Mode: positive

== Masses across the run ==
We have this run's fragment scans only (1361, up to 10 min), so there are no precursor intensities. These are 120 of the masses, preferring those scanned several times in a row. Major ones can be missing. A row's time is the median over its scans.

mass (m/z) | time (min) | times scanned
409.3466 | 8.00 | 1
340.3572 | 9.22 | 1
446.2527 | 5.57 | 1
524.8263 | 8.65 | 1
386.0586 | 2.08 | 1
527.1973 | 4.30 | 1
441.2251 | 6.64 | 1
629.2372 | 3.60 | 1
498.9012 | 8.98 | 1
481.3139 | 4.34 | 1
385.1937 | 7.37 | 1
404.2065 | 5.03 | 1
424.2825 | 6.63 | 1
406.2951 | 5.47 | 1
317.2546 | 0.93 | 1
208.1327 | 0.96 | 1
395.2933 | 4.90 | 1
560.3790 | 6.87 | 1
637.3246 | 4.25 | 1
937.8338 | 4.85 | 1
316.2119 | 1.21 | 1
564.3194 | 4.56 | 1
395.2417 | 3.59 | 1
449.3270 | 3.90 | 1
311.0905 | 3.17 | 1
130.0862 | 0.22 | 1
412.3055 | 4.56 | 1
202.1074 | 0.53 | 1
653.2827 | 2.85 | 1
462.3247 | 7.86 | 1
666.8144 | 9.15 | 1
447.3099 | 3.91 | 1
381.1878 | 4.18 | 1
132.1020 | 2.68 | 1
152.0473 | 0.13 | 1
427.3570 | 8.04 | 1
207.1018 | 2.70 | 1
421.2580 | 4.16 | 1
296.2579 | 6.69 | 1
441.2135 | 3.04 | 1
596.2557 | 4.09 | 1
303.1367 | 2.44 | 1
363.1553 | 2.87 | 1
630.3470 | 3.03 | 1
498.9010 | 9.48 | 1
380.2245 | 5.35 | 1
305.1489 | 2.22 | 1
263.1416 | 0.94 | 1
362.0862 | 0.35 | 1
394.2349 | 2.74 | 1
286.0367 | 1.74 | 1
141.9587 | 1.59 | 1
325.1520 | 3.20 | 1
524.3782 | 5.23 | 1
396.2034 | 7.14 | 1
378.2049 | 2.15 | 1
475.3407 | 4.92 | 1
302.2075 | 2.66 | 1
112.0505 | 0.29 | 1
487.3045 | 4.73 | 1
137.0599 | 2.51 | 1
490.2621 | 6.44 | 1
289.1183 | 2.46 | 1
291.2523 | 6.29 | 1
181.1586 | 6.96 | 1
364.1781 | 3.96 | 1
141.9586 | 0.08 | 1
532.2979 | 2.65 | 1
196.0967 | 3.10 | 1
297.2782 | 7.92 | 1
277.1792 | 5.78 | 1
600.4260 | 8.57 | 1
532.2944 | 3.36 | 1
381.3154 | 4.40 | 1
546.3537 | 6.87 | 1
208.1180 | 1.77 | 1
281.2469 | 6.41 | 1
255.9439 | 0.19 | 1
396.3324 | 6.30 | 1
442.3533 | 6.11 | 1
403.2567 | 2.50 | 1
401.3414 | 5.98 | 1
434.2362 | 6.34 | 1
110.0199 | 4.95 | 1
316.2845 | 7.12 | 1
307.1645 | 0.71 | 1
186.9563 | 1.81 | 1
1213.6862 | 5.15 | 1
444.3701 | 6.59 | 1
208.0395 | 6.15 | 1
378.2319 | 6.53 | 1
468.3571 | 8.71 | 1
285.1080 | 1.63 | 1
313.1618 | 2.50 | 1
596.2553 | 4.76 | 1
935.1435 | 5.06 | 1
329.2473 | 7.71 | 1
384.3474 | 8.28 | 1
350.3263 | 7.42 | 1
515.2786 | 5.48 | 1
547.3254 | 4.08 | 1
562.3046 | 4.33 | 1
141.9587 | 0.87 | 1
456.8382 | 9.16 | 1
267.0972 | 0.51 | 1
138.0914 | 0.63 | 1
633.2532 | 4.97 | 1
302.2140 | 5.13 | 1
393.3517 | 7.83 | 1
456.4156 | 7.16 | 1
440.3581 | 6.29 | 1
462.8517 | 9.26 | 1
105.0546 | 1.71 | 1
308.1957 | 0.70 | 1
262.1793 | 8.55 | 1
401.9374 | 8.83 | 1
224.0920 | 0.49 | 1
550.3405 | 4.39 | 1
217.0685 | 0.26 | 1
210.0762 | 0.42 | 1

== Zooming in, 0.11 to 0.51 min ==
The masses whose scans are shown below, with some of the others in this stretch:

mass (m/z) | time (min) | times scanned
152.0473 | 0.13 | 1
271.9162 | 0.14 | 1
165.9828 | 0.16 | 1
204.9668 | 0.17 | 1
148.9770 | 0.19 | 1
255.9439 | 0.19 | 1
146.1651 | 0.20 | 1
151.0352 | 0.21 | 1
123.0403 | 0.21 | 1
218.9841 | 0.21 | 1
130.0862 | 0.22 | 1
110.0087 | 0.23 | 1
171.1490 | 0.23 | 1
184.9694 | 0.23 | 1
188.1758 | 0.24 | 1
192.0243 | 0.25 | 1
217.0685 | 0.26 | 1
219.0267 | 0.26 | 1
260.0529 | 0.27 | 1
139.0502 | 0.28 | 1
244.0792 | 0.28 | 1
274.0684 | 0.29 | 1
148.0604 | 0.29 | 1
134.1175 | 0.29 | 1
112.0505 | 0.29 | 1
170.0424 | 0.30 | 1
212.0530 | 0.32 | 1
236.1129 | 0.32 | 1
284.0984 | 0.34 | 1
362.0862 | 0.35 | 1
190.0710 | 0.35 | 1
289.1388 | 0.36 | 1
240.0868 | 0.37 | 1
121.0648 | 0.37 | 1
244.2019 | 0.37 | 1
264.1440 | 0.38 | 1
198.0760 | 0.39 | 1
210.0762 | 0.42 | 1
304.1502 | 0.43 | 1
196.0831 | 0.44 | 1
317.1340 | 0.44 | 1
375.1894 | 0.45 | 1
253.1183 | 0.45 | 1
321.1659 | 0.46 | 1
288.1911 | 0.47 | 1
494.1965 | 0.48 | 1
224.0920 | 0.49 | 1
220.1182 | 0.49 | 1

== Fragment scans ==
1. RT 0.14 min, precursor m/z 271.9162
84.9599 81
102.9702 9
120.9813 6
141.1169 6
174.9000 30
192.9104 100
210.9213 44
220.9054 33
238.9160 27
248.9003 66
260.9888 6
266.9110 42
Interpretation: Likely inorganic or metal-containing ion. (p = 0.80)

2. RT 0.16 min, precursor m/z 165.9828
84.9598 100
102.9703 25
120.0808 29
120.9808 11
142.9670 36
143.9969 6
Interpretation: Likely inorganic or metal-containing ion. (p = 0.80)

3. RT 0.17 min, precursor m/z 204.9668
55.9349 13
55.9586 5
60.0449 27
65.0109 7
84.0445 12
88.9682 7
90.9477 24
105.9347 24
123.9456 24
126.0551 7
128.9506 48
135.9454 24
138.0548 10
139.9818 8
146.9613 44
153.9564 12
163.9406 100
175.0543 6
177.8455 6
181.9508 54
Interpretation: Likely inorganic or metal-containing ion. (p = 0.80)

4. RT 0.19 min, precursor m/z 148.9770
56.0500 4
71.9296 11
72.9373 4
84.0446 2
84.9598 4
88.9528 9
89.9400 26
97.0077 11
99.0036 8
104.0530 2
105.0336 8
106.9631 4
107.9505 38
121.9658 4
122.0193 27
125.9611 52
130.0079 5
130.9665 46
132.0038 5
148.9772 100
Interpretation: Likely iron adduct ion: FeC2H7NO3+. (p = 0.97)

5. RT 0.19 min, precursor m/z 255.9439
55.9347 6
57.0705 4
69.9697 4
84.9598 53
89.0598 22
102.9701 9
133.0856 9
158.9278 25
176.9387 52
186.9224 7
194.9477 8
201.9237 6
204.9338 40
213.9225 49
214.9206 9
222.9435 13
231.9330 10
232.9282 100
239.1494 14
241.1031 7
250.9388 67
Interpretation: Likely inorganic or metal-containing ion. (p = 0.80)

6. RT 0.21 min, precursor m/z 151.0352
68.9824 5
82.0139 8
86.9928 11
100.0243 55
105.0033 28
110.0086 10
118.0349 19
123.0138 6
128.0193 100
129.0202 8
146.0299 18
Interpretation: Likely magnesium adduct ion: MgC5H7N2O2+. (p = 0.79)

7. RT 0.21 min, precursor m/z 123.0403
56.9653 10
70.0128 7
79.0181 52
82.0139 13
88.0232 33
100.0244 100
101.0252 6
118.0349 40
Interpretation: Likely magnesium adduct ion: MgC4H7N2O+. This scan alone may not settle the call. (p = 0.85)

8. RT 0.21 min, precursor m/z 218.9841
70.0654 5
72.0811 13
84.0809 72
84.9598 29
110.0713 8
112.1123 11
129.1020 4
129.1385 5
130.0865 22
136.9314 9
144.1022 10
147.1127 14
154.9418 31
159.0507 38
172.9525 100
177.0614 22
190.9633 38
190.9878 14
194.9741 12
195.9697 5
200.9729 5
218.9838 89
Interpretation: Likely inorganic or metal-containing ion. This scan alone may not settle the call. (p = 0.78)

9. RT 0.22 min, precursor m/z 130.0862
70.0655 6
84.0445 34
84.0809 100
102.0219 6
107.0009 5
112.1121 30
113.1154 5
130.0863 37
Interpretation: Tentatively Pipecolic acid, O=C(O)C1CCCCN1 (C6H11NO2, [M+H]+). (p = 0.59). Likely class: Carboxylic acids and derivatives. This scan alone may not settle the call.
Peak assignments:
130.0863: C6H12NO2+ (precursor)
84.0809: C5H10N+ loss of CH2O2
84.0445: C4H6NO+ loss of C2H6O
70.0655: C4H8N+ loss of C2H4O2
Structure candidates for C6H11NO2 [M+H]+, most likely first:
Pipecolic acid, O=C(O)C1CCCCN1, p=0.59
none of these, p=0.41

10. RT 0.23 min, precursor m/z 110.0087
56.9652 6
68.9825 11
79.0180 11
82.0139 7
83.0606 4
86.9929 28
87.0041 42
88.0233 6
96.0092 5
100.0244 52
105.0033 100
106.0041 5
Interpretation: Likely magnesium adduct ion: MgC3H4NO2+. (p = 0.88)

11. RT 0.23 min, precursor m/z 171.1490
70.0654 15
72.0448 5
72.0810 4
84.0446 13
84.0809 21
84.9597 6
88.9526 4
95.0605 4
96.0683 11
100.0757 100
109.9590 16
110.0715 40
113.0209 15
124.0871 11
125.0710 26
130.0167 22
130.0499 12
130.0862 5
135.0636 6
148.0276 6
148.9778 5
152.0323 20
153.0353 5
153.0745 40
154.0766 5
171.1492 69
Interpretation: Tentative composition C9H19N2O+.

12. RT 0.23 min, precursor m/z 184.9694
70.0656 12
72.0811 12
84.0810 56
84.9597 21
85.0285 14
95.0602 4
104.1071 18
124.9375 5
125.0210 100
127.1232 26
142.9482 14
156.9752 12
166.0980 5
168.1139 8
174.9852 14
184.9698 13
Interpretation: Neutral losses: CO to 156.9752.

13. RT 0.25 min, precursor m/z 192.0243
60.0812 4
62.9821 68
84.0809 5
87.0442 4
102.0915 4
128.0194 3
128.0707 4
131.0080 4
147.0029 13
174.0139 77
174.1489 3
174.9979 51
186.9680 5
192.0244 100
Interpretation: Neutral losses: NH3 to 174.9979, H2O to 174.0139, CH3NO to 147.0029, C5H7NO3 to 62.9821.

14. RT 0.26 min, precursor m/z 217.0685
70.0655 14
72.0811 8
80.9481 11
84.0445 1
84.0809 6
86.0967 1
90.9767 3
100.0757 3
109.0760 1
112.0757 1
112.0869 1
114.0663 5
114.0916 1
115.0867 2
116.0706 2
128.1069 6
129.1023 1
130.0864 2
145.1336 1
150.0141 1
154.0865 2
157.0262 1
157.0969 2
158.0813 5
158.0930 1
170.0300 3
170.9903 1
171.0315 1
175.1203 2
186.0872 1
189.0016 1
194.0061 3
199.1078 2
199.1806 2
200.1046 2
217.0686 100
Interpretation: Fragments with one fitting formula: 114.0663 C4H8N3O+, 112.0757 C6H10NO+, 109.0760 C6H9N2+, 84.0445 C4H6NO+, 70.0655 C4H8N+.

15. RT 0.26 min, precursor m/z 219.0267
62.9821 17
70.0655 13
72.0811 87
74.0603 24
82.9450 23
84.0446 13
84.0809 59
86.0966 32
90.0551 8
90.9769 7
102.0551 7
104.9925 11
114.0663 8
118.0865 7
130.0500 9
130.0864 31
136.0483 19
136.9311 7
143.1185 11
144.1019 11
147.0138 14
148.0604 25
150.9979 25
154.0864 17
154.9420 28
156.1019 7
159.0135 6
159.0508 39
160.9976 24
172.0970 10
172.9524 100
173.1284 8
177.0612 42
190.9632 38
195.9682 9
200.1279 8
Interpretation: Fragments with one fitting formula: 130.0500 C5H8NO3+, 114.0663 C4H8N3O+, 102.0551 C4H8NO2+, 90.0551 C3H8NO2+, 84.0446 C4H6NO+, 74.0603 C3H8NO+, 70.0655 C4H8N+.

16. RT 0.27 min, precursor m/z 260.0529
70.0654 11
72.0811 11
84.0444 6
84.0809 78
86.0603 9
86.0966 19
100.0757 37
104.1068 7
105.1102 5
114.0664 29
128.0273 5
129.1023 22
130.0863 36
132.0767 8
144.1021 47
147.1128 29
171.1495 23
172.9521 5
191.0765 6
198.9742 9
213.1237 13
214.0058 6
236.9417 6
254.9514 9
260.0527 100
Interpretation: Tentative composition C8H15KNO6+. This ion alone may not settle the call. (p = 0.53).
Peak assignments:
260.0527: C8H15KNO6+ (precursor)
130.0863: C6H12NO2+
104.1068: C5H14NO+
100.0757: C5H10NO+
86.0966: C5H12N+
86.0603: C4H8NO+
84.0809: C5H10N+
84.0444: C4H6NO+
72.0811: C4H10N+
70.0654: C4H8N+

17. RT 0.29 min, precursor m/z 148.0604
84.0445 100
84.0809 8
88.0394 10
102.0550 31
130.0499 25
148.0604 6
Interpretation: [M+H]+, C5H9NO4, NC(CCC(=O)O)C(=O)O, glutamic acid [level 2]. (Organic acids and derivatives / Carboxylic acids and derivatives).
Peak assignments:
148.0604: C5H10NO4+ (precursor)
130.0499: C5H8NO3+ loss of H2O
102.0550: C4H8NO2+ loss of CH2O2
84.0445: C4H6NO+ loss of CH2O2 + H2O

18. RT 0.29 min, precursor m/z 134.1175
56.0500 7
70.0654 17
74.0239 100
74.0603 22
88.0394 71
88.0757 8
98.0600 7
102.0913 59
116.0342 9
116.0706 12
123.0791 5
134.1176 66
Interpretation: Tentative composition C6H16NO2+. Some main peaks are unassigned, so the spectrum may be mixed.

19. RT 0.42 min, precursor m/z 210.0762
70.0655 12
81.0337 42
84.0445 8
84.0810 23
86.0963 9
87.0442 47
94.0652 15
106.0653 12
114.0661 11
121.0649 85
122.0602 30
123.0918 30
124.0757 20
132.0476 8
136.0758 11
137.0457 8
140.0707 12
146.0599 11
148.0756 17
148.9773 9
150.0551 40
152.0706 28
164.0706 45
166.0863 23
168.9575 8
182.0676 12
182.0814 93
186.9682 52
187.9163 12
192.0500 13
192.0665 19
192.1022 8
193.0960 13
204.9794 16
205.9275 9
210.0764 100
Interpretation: Ion C10H12NO4+, likely [M+H]+ of C10H11NO4; structure open. (p = 0.85).
Peak assignments:
210.0764: C10H12NO4+ (precursor)
192.0665: C10H10NO3+ loss of H2O
182.0814: C9H12NO3+ loss of CO
166.0863: C9H12NO2+ loss of CO2
164.0706: C9H10NO2+ loss of CH2O2
152.0706: C8H10NO2+ loss of C2H2O2
150.0551: C8H8NO2+ loss of C2H4O2
148.0756: C9H10NO+ loss of CH2O3
146.0599: C9H8NO+ loss of CH2O2 + H2O
140.0707: C7H10NO2+ loss of C3H2O2
136.0758: C8H10NO+ loss of C2H2O3
124.0757: C7H10NO+ loss of C3H2O3
122.0602: C7H8NO+ loss of C3H4O3
121.0649: C8H9O+ loss of C2H3NO3
106.0653: C7H8N+
94.0652: C6H8N+
87.0442: C4H7O2+
84.0445: C4H6NO+
81.0337: C5H5O+
70.0655: C4H8N+

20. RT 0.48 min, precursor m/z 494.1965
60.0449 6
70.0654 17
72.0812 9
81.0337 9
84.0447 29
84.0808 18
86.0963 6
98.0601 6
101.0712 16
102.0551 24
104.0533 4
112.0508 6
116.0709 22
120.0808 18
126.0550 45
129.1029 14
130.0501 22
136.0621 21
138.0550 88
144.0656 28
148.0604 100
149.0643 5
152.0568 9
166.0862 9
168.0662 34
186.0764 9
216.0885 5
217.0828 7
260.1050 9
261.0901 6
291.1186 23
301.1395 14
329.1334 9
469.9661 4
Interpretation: Tentatively CC(=O)NC1C(O)OC(CO)C(O)C1OC(C)C(=O)NC(C)C(=O)NC(CCC(=O)O)C(=O)O or a related isomer (C19H31N3O12, [M+H]+). (p = 0.51).
Peak assignments:
329.1334: C14H21N2O7+
301.1395: C13H21N2O6+
291.1186: C11H19N2O7+
217.0828: C8H13N2O5+
186.0764: C8H12NO4+
168.0662: C8H10NO3+
166.0862: C9H12NO2+
148.0604: C5H10NO4+
144.0656: C6H10NO3+
138.0550: C7H8NO2+
130.0501: C5H8NO3+
129.1029: C6H13N2O+
126.0550: C6H8NO2+
120.0808: C8H10N+
116.0709: C5H10NO2+
112.0508: C4H6N3O+
102.0551: C4H8NO2+
101.0712: C4H9N2O+
98.0601: C5H8NO+
86.0963: C5H12N+
84.0808: C5H10N+
84.0447: C4H6NO+
81.0337: C5H5O+
72.0812: C4H10N+
70.0654: C4H8N+
60.0449: C2H6NO+
Structure candidates for C19H31N3O12 [M+H]+, most likely first:
CC(=O)NC1C(O)OC(CO)C(O)C1OC(C)C(=O)NC(C)C(=O)NC(CCC(=O)O)C(=O)O, p=0.28
none of these, p=0.72

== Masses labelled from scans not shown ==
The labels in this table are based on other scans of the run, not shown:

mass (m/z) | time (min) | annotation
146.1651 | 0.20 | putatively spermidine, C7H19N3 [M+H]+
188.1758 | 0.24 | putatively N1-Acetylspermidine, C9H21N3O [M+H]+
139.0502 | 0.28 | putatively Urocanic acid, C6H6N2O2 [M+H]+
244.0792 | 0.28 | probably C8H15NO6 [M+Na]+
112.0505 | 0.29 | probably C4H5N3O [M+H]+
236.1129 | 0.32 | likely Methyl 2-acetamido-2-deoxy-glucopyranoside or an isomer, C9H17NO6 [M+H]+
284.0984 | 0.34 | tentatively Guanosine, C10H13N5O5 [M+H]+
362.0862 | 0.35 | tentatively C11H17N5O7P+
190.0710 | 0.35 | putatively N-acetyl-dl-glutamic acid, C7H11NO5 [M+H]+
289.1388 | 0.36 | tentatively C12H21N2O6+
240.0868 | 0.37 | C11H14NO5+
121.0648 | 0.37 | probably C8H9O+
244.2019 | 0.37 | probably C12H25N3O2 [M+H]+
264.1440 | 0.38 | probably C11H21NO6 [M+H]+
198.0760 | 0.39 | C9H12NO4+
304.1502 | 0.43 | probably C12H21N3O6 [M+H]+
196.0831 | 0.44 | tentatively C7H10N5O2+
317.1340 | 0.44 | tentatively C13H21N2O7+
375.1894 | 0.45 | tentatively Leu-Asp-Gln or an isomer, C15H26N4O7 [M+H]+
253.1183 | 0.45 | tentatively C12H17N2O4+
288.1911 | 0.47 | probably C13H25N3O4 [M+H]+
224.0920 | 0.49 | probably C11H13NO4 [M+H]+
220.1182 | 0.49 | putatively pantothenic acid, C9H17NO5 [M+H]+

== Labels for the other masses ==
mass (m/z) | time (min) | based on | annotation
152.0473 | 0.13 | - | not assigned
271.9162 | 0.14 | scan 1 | probably an inorganic or metal-containing ion
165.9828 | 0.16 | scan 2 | probably an inorganic or metal-containing ion
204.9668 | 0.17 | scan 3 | probably an inorganic or metal-containing ion
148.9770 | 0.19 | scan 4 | probably an iron adduct ion
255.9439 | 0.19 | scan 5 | probably an inorganic or metal-containing ion
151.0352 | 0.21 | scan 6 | probably a magnesium adduct ion
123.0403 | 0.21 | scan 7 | probably a magnesium adduct ion
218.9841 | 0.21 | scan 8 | probably an inorganic or metal-containing ion
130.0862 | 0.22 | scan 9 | tentatively Pipecolic acid, C6H11NO2 [M+H]+
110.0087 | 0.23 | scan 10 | probably a magnesium adduct ion
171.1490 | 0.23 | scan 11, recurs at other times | tentatively C9H19N2O+ (perhaps background, or a peak's tail)
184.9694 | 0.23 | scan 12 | not assigned
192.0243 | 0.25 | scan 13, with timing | probably [M+2Na-H]+ of the molecule that gives 148.0604 (putatively glutamic acid)
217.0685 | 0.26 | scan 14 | not assigned
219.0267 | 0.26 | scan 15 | not assigned
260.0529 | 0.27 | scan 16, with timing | probably [M+K]+ of the molecule that gives 244.0792 (C8H15NO6)
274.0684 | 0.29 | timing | probably [M+K]+ of the molecule that gives 236.1129 (likely Methyl 2-acetamido-2-deoxy-glucopyranoside or an isomer)
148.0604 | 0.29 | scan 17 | putatively glutamic acid, C5H9NO4 [M+H]+
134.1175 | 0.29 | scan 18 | tentatively C6H16NO2+ (the spectrum may be mixed)
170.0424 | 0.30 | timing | probably [M+Na]+ of the molecule that gives 148.0604 (putatively glutamic acid)
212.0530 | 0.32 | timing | probably [M+Na]+ of the molecule that gives 190.0710 (putatively N-acetyl-dl-glutamic acid)
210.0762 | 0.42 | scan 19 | probably C10H11NO4 [M+H]+
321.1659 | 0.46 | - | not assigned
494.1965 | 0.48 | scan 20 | tentatively CC(=O)NC1C(O)OC(CO)C(O)C1OC(C)C(=O)NC(C)C(=O)NC(CCC(=O)O)C(=O)O or an isomer, C19H31N3O12 [M+H]+

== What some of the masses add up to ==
- At 0.28 min, 2 masses probably come from one molecule, C8H15NO6: 244.0792 [M+Na]+ and 260.0529 [M+K]+.
- At 0.29 min, 3 masses probably come from one molecule, putatively glutamic acid (C5H9NO4): 148.0604 [M+H]+, 170.0424 [M+Na]+ and 192.0243 [M+2Na-H]+.
- At 0.32 min, 2 masses probably come from one molecule, likely Methyl 2-acetamido-2-deoxy-glucopyranoside or an isomer (C9H17NO6): 236.1129 [M+H]+ and 274.0684 [M+K]+.
- At 0.35 min, 2 masses probably come from one molecule, putatively N-acetyl-dl-glutamic acid (C7H11NO5): 190.0710 [M+H]+ and 212.0530 [M+Na]+.